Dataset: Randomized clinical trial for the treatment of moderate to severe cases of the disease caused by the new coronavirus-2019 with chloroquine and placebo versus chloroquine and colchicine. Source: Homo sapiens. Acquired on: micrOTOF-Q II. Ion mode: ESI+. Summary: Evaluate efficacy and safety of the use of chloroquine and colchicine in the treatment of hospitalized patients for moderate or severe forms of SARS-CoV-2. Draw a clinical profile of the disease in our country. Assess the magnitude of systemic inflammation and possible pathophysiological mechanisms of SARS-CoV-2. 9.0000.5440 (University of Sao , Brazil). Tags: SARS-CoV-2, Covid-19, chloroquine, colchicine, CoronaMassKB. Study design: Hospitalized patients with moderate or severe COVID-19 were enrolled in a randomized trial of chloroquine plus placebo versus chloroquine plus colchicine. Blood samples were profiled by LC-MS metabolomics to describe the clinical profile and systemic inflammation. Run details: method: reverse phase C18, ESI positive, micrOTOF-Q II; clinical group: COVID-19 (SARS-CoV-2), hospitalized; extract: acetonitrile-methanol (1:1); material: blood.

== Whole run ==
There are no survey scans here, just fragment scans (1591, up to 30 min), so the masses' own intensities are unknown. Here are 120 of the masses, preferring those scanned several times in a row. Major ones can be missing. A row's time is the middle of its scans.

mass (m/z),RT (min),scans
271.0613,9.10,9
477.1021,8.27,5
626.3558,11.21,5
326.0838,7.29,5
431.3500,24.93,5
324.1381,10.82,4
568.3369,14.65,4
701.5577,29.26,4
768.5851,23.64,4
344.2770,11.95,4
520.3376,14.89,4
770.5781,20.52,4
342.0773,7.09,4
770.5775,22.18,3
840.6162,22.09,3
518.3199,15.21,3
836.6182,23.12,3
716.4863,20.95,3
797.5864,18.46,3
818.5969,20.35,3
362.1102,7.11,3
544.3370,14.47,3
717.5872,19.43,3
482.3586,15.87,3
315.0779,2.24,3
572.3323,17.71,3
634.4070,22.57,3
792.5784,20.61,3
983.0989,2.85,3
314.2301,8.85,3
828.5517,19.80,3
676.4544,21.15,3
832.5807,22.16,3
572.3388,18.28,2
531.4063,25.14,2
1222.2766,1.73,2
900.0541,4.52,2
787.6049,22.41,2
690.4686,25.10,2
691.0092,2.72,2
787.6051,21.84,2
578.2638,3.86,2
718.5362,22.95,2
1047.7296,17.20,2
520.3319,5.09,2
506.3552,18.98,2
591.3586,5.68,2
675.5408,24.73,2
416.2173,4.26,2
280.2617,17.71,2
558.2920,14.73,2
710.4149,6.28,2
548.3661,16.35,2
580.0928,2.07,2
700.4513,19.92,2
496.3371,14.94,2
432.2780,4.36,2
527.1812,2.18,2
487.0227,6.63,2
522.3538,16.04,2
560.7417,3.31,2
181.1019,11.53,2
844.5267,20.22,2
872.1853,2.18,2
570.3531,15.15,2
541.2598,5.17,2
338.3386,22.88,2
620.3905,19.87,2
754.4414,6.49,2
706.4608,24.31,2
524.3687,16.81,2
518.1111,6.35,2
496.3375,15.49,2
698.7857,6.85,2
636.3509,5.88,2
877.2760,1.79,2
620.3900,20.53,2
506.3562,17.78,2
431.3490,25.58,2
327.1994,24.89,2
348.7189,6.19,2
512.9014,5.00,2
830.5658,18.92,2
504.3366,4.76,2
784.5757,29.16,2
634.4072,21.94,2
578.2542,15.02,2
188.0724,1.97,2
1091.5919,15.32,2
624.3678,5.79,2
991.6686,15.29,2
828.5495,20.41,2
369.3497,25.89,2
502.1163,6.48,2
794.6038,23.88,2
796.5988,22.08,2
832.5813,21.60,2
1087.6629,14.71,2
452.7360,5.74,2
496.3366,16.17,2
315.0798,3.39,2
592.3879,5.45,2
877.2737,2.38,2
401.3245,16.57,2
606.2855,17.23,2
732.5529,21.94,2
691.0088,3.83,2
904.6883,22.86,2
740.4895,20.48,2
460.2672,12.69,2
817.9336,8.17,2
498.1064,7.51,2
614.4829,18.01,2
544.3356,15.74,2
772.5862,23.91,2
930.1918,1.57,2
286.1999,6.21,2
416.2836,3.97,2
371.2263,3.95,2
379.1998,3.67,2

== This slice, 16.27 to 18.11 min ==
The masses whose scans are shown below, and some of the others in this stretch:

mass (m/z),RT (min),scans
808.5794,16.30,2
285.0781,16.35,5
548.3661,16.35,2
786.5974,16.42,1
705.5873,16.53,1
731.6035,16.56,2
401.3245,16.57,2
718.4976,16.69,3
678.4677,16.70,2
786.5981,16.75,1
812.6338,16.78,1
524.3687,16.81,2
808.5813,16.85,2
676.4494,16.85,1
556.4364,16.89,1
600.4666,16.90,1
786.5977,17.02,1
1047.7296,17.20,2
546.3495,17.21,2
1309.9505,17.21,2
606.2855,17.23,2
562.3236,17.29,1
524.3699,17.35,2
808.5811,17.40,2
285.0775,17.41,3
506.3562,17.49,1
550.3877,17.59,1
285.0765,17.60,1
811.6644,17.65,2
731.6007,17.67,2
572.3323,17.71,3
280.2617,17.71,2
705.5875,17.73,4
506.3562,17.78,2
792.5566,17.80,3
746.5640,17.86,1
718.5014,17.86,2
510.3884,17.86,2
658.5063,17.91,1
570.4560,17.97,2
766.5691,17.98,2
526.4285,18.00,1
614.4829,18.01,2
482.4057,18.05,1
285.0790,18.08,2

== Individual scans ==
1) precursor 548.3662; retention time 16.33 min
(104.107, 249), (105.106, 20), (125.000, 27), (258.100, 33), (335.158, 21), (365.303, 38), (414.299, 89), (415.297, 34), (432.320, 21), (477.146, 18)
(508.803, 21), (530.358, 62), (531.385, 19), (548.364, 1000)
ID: A weak lead: LPC 20:2, C28H54NO7P, [M+H]+. (p = 0.57).
Fragment ions:
104.107 = C5H14NO+
125.000 = C2H6O4P+
335.158 = C15H28O6P+
365.303 = C23H41O3+
415.297 = C23H44O4P+
432.320 = C23H47NO4P+
530.358 = C28H53NO6P+ (loss of H2O)
548.364 = C28H55NO7P+ precursor

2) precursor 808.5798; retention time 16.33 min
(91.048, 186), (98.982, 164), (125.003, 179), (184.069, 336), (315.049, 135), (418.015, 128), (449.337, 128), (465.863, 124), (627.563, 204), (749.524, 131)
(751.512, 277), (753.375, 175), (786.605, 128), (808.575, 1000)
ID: Ion formula probably C46H83NO8P+.

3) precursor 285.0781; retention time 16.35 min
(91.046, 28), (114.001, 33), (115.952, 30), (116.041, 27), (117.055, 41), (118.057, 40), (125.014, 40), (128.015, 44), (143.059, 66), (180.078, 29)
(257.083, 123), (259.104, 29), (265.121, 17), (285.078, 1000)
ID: Ion formula probably C16H14ClN2O+.

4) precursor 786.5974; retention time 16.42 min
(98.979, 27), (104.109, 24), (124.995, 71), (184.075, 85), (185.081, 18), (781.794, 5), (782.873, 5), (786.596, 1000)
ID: Fragments are those of a phosphatidylcholine. Mass fits PC 36:2, C44H84NO8P, as [M+H]+.
Fragment ions:
184.075 = C12H10NO+
786.596 = C44H85NO8P+ precursor

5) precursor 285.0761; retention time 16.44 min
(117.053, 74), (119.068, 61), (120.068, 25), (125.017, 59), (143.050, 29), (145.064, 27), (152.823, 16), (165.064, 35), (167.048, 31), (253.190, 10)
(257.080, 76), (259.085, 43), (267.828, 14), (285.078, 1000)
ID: Mass differences fit CO to 257.080. Low-mass fragments fit 117.053 C5H9O3+.

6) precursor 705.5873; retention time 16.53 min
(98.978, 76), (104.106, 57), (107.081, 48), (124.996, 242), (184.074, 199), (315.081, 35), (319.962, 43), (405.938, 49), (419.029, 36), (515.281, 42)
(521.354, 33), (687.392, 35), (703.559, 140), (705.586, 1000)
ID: sphingomyelin; SM 34:0;O2; C39H81N2O6P; [M+H]+.
Fragment ions:
104.106 = C5H14NO+
107.081 = C3H11N2O2+
705.586 = C39H82N2O6P+ precursor

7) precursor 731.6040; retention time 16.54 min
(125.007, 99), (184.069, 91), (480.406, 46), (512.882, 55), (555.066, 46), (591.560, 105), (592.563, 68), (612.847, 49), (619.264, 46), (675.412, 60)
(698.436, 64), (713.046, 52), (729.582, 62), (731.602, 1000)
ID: Ion formula probably C41H84N2O6P+.

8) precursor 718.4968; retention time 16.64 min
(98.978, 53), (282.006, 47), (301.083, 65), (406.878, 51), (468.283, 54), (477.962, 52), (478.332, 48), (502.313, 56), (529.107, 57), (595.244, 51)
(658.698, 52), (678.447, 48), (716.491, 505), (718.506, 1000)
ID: Formula candidates: C38H73NO9P+, score 0.12.

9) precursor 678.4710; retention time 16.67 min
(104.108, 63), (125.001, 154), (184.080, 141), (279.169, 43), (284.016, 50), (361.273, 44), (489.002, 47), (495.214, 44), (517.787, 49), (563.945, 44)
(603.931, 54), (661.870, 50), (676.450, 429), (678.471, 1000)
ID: Formula candidates: C35H69NO9P+, score 0.11.

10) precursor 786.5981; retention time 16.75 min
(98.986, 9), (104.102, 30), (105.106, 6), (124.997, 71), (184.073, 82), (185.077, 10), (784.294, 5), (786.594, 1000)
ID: Level 3: PC 36:2 | C44H84NO8P | [M+H]+. Sum composition; the individual chains are not resolved.

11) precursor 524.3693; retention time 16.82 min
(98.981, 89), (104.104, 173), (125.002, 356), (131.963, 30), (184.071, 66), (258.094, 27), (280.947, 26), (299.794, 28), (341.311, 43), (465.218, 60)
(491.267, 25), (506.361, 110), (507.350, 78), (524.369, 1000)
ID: Composition C26H55NO7P+; not identified further. (p = 1.00). Class: Glycerophospholipids.
Fragment ions:
184.071 = C5H15NO4P+
506.361 = C26H53NO6P+ (loss of H2O)
524.369 = C26H55NO7P+ precursor

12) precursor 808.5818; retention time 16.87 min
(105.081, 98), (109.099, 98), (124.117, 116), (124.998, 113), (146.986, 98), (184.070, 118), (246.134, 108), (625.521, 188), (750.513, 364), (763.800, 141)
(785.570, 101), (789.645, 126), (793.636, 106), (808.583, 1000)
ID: Probably PC 36:2, C44H84NO8P, as [M+Na]+. Another ion of the same compound would help confirm this. (p = 0.83).
Fragment ions:
246.134 = C11H20NO5+
808.583 = C44H84NNaO8P+ precursor

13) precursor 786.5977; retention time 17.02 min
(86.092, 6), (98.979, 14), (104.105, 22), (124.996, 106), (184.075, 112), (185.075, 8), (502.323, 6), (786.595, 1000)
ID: PC 36:2, C44H84NO8P, [M+H]+; phosphatidylcholine by its class-specific fragments.
Fragment ions:
184.075 = C12H10NO+
502.323 = C26H49NO6P+
786.595 = C44H85NO8P+ precursor

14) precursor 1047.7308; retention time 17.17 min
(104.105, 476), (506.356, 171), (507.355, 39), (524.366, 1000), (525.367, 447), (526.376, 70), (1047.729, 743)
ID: Composition C52H109N2O14P2+; not identified further. Much of the strong signal is not assigned to this ion.

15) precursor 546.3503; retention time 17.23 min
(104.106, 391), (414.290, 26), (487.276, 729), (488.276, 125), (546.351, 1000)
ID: Level 3: C26H54NO7P | [M+Na]+ | LPC 18:0 or isomer. Belongs to lysophosphatidylcholine.
Fragment ions:
104.106 = C5H14NO+
487.276 = C23H45NaO7P+ (loss of C3H9N)
546.351 = C26H54NNaO7P+ precursor

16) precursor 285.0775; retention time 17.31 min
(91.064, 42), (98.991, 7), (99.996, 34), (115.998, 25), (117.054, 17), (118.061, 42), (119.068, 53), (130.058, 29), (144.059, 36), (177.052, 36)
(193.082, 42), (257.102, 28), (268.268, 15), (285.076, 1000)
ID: Ion formula probably C16H14ClN2O+. A better scan would help confirm this.

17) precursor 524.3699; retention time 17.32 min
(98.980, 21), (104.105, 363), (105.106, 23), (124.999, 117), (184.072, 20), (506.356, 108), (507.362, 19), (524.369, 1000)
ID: Composition C26H55NO7P+; not identified further.

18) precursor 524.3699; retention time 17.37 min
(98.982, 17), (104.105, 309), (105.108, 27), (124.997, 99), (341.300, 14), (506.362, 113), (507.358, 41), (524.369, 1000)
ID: Composition C26H55NO7P+; not identified further. (p = 0.99). Class: Glycerophospholipids.
Fragment ions:
104.105 = C5H14NO+
506.362 = C26H53NO6P+ (loss of H2O)
524.369 = C26H55NO7P+ precursor

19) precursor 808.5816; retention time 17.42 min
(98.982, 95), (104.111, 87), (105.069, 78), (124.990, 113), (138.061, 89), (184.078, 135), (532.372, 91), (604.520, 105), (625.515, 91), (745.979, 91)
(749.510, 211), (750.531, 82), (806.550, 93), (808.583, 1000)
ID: A weak lead: PC 38:5, C46H82NO8P, [M+H]+.

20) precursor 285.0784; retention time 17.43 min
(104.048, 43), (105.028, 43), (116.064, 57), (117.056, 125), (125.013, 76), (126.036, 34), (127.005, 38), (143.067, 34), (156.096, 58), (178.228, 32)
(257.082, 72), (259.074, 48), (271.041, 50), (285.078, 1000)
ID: Likely formula C16H13ClN2O ([M+H]+, ion C16H14ClN2O+).

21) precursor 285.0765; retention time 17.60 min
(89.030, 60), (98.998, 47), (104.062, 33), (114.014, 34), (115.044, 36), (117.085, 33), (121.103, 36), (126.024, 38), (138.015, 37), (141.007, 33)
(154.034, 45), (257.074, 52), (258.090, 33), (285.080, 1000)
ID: Ion formula probably C16H14ClN2O+. A better scan would help confirm this.

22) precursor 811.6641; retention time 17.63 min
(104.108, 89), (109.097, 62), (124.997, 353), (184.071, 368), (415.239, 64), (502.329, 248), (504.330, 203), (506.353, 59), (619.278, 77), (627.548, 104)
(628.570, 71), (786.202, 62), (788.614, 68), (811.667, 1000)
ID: [M+H]+ of SM 42:3;O2, C47H91N2O6P (rule-based lipid annotation).
Fragment ions:
104.108 = C5H14NO+
124.997 = C4HN2O3+
184.071 = C5H15NO4P+
502.329 = C26H49NO6P+
811.667 = C47H92N2O6P+ precursor

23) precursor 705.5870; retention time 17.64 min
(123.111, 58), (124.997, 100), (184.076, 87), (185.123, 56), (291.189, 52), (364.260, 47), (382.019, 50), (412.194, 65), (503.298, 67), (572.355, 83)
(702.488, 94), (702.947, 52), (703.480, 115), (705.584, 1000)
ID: Ion formula probably C39H82N2O6P+.

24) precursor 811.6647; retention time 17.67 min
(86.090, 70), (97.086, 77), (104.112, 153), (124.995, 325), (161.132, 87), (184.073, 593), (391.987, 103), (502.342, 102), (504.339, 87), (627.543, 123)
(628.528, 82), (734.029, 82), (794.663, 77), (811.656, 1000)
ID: Lipid: SM 42:3;O2 (C47H91N2O6P, [M+H]+).
Fragment ions:
161.132 = C12H17+
504.339 = C26H51NO6P+
627.543 = C38H76O4P+

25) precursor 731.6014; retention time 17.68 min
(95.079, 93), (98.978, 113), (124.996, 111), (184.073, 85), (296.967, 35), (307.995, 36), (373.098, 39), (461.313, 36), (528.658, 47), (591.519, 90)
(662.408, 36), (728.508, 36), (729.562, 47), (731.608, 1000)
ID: Fragments are those of a sphingomyelin. Mass fits SM 36:1;O2, C41H83N2O6P, as [M+H]+. Only the total of carbons and double bonds is known.
Fragment ions:
184.073 = C5H15NO4P+
461.313 = C23H46N2O5P+
731.608 = C41H84N2O6P+ precursor

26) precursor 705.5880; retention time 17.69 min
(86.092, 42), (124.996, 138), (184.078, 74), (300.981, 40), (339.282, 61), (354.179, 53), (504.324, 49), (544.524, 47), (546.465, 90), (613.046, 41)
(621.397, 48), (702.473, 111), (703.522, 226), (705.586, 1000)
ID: Ion formula probably C39H82N2O6P+.

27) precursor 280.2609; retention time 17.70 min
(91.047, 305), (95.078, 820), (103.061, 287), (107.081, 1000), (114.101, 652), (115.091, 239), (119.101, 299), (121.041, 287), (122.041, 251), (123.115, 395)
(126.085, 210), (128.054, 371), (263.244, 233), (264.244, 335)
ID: Ion formula probably C18H34NO+. A better scan would help confirm this. Much of the strong signal is not assigned to this ion.

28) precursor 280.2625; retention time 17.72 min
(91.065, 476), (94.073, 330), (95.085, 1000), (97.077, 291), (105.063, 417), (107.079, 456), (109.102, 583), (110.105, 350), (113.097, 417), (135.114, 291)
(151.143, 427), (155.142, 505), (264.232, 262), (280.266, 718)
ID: Low-mass fragments fit 109.102 C8H13+. Formula candidates: C18H34NO+, score 0.50.

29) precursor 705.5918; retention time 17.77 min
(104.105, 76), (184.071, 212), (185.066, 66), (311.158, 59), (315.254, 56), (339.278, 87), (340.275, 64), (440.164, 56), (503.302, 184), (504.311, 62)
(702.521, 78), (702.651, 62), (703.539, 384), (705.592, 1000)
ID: Fragments are those of a sphingomyelin. Mass fits SM 34:0;O2, C39H81N2O6P, as [M+H]+.
Fragment ions:
104.105 = C5H14NO+
184.071 = C5H15NO4P+
705.592 = C39H82N2O6P+ precursor

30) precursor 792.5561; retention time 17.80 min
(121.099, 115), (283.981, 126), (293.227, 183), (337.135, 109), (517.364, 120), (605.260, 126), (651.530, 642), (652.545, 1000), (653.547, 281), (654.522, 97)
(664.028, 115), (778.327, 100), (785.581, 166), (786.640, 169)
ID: Ion formula probably C45H79NO8P+.

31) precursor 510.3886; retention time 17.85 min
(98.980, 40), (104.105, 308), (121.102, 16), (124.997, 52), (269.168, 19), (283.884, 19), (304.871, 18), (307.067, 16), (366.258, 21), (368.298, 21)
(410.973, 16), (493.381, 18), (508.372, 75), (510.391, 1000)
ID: A weak lead: LPC O-18:0, C26H56NO6P, [M+H]+. (p = 0.57).
Fragment ions:
104.105 = C5H14NO+
121.102 = C9H13+
510.391 = C26H57NO6P+ precursor

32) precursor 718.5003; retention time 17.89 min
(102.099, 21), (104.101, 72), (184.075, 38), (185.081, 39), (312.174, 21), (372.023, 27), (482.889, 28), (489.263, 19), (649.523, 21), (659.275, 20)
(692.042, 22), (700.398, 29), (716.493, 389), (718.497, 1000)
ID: Ion formula probably C38H73NO9P+.

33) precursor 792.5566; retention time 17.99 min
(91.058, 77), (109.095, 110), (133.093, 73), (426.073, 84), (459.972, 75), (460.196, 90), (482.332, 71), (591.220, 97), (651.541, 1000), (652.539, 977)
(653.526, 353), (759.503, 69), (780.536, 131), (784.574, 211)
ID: Ion formula probably C45H79NO8P+.

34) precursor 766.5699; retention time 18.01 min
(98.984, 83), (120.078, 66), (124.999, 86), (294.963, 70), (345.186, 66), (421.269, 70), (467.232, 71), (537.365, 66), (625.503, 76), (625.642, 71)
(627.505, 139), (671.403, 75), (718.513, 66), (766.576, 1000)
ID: No confident match or formula.

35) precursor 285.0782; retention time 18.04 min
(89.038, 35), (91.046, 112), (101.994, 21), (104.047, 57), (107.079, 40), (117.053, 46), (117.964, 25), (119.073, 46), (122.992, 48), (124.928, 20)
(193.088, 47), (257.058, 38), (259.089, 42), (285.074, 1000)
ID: Low-mass fragments fit 117.053 C5H9O3+, 89.038 C7H5+.

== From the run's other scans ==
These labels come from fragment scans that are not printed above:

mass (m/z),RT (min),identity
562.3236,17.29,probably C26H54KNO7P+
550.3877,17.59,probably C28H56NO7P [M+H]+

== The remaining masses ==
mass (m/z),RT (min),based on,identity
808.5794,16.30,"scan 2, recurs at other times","tentatively C46H83NO8P+ (perhaps background, or a peak's tail)"
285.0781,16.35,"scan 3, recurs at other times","tentatively C16H14ClN2O+ (perhaps background, or a peak's tail)"
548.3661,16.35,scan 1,"tentatively LPC 20:2, C28H54NO7P [M+H]+"
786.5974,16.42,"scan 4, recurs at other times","PC 36:2, C44H84NO8P [M+H]+ (perhaps background, or a peak's tail)"
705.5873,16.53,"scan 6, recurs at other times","SM 34:0;O2, C39H81N2O6P [M+H]+ (perhaps background, or a peak's tail)"
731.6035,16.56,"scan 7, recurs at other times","tentatively C41H84N2O6P+ (perhaps background, or a peak's tail)"
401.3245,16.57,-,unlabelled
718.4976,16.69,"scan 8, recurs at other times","unlabelled (perhaps background, or a peak's tail)"
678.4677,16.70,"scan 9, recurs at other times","unlabelled (perhaps background, or a peak's tail)"
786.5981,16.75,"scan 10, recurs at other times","PC 36:2, C44H84NO8P [M+H]+ (perhaps background, or a peak's tail)"
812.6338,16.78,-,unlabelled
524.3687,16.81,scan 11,C26H55NO7P+
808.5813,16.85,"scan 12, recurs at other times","likely PC 36:2, C44H84NO8P [M+Na]+ (perhaps background, or a peak's tail)"
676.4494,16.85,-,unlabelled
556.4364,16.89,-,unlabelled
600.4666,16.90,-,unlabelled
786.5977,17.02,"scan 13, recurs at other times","PC 36:2, C44H84NO8P [M+H]+ (perhaps background, or a peak's tail)"
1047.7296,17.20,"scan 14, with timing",probably [2M+H]+ of the molecule that gives 546.3495 (tentatively LPC 18:0 or an isomer)
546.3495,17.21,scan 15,"tentatively LPC 18:0 or an isomer, C26H54NO7P [M+Na]+"
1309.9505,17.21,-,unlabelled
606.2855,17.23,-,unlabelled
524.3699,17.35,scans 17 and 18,probably C26H55NO7P+
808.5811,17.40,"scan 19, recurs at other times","tentatively PC 38:5, C46H82NO8P [M+H]+ (perhaps background, or a peak's tail)"
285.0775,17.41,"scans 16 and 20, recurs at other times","probably C16H13ClN2O [M+H]+ (perhaps background, or a peak's tail)"
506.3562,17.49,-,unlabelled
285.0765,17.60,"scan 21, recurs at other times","tentatively C16H14ClN2O+ (perhaps background, or a peak's tail)"
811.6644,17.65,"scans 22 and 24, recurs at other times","SM 42:3;O2, C47H91N2O6P [M+H]+ (perhaps background, or a peak's tail)"
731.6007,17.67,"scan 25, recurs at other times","SM 36:1;O2, C41H83N2O6P [M+H]+ (perhaps background, or a peak's tail)"
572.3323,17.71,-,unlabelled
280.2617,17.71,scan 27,tentatively C18H34NO+ (the spectrum may be mixed)
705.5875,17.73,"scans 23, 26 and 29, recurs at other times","SM 34:0;O2, C39H81N2O6P [M+H]+ (perhaps background, or a peak's tail)"
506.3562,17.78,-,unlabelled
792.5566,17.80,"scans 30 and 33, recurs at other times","tentatively C45H79NO8P+ (perhaps background, or a peak's tail)"
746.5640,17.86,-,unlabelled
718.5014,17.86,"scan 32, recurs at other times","tentatively C38H73NO9P+ (perhaps background, or a peak's tail)"
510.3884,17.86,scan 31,"tentatively LPC O-18:0, C26H56NO6P [M+H]+"
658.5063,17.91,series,"likely an ethoxylated polymer, in a series 44.026 Da apart in neutral mass"
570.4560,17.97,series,"likely an ethoxylated polymer, in a series 44.026 Da apart in neutral mass"
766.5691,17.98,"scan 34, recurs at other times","unlabelled (perhaps background, or a peak's tail)"
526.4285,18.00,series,"likely an ethoxylated polymer, in a series 44.026 Da apart in neutral mass"
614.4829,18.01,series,"likely an ethoxylated polymer, in a series 44.026 Da apart in neutral mass"
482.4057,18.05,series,"likely an ethoxylated polymer, in a series 44.026 Da apart in neutral mass"
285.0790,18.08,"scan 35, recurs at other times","unlabelled (perhaps background, or a peak's tail)"

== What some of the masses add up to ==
- At 17.21 min, 2 masses probably come from one molecule, tentatively LPC 18:0 or an isomer (C26H54NO7P): 546.3495 [M+Na]+ and 1047.7296 [2M+H]+.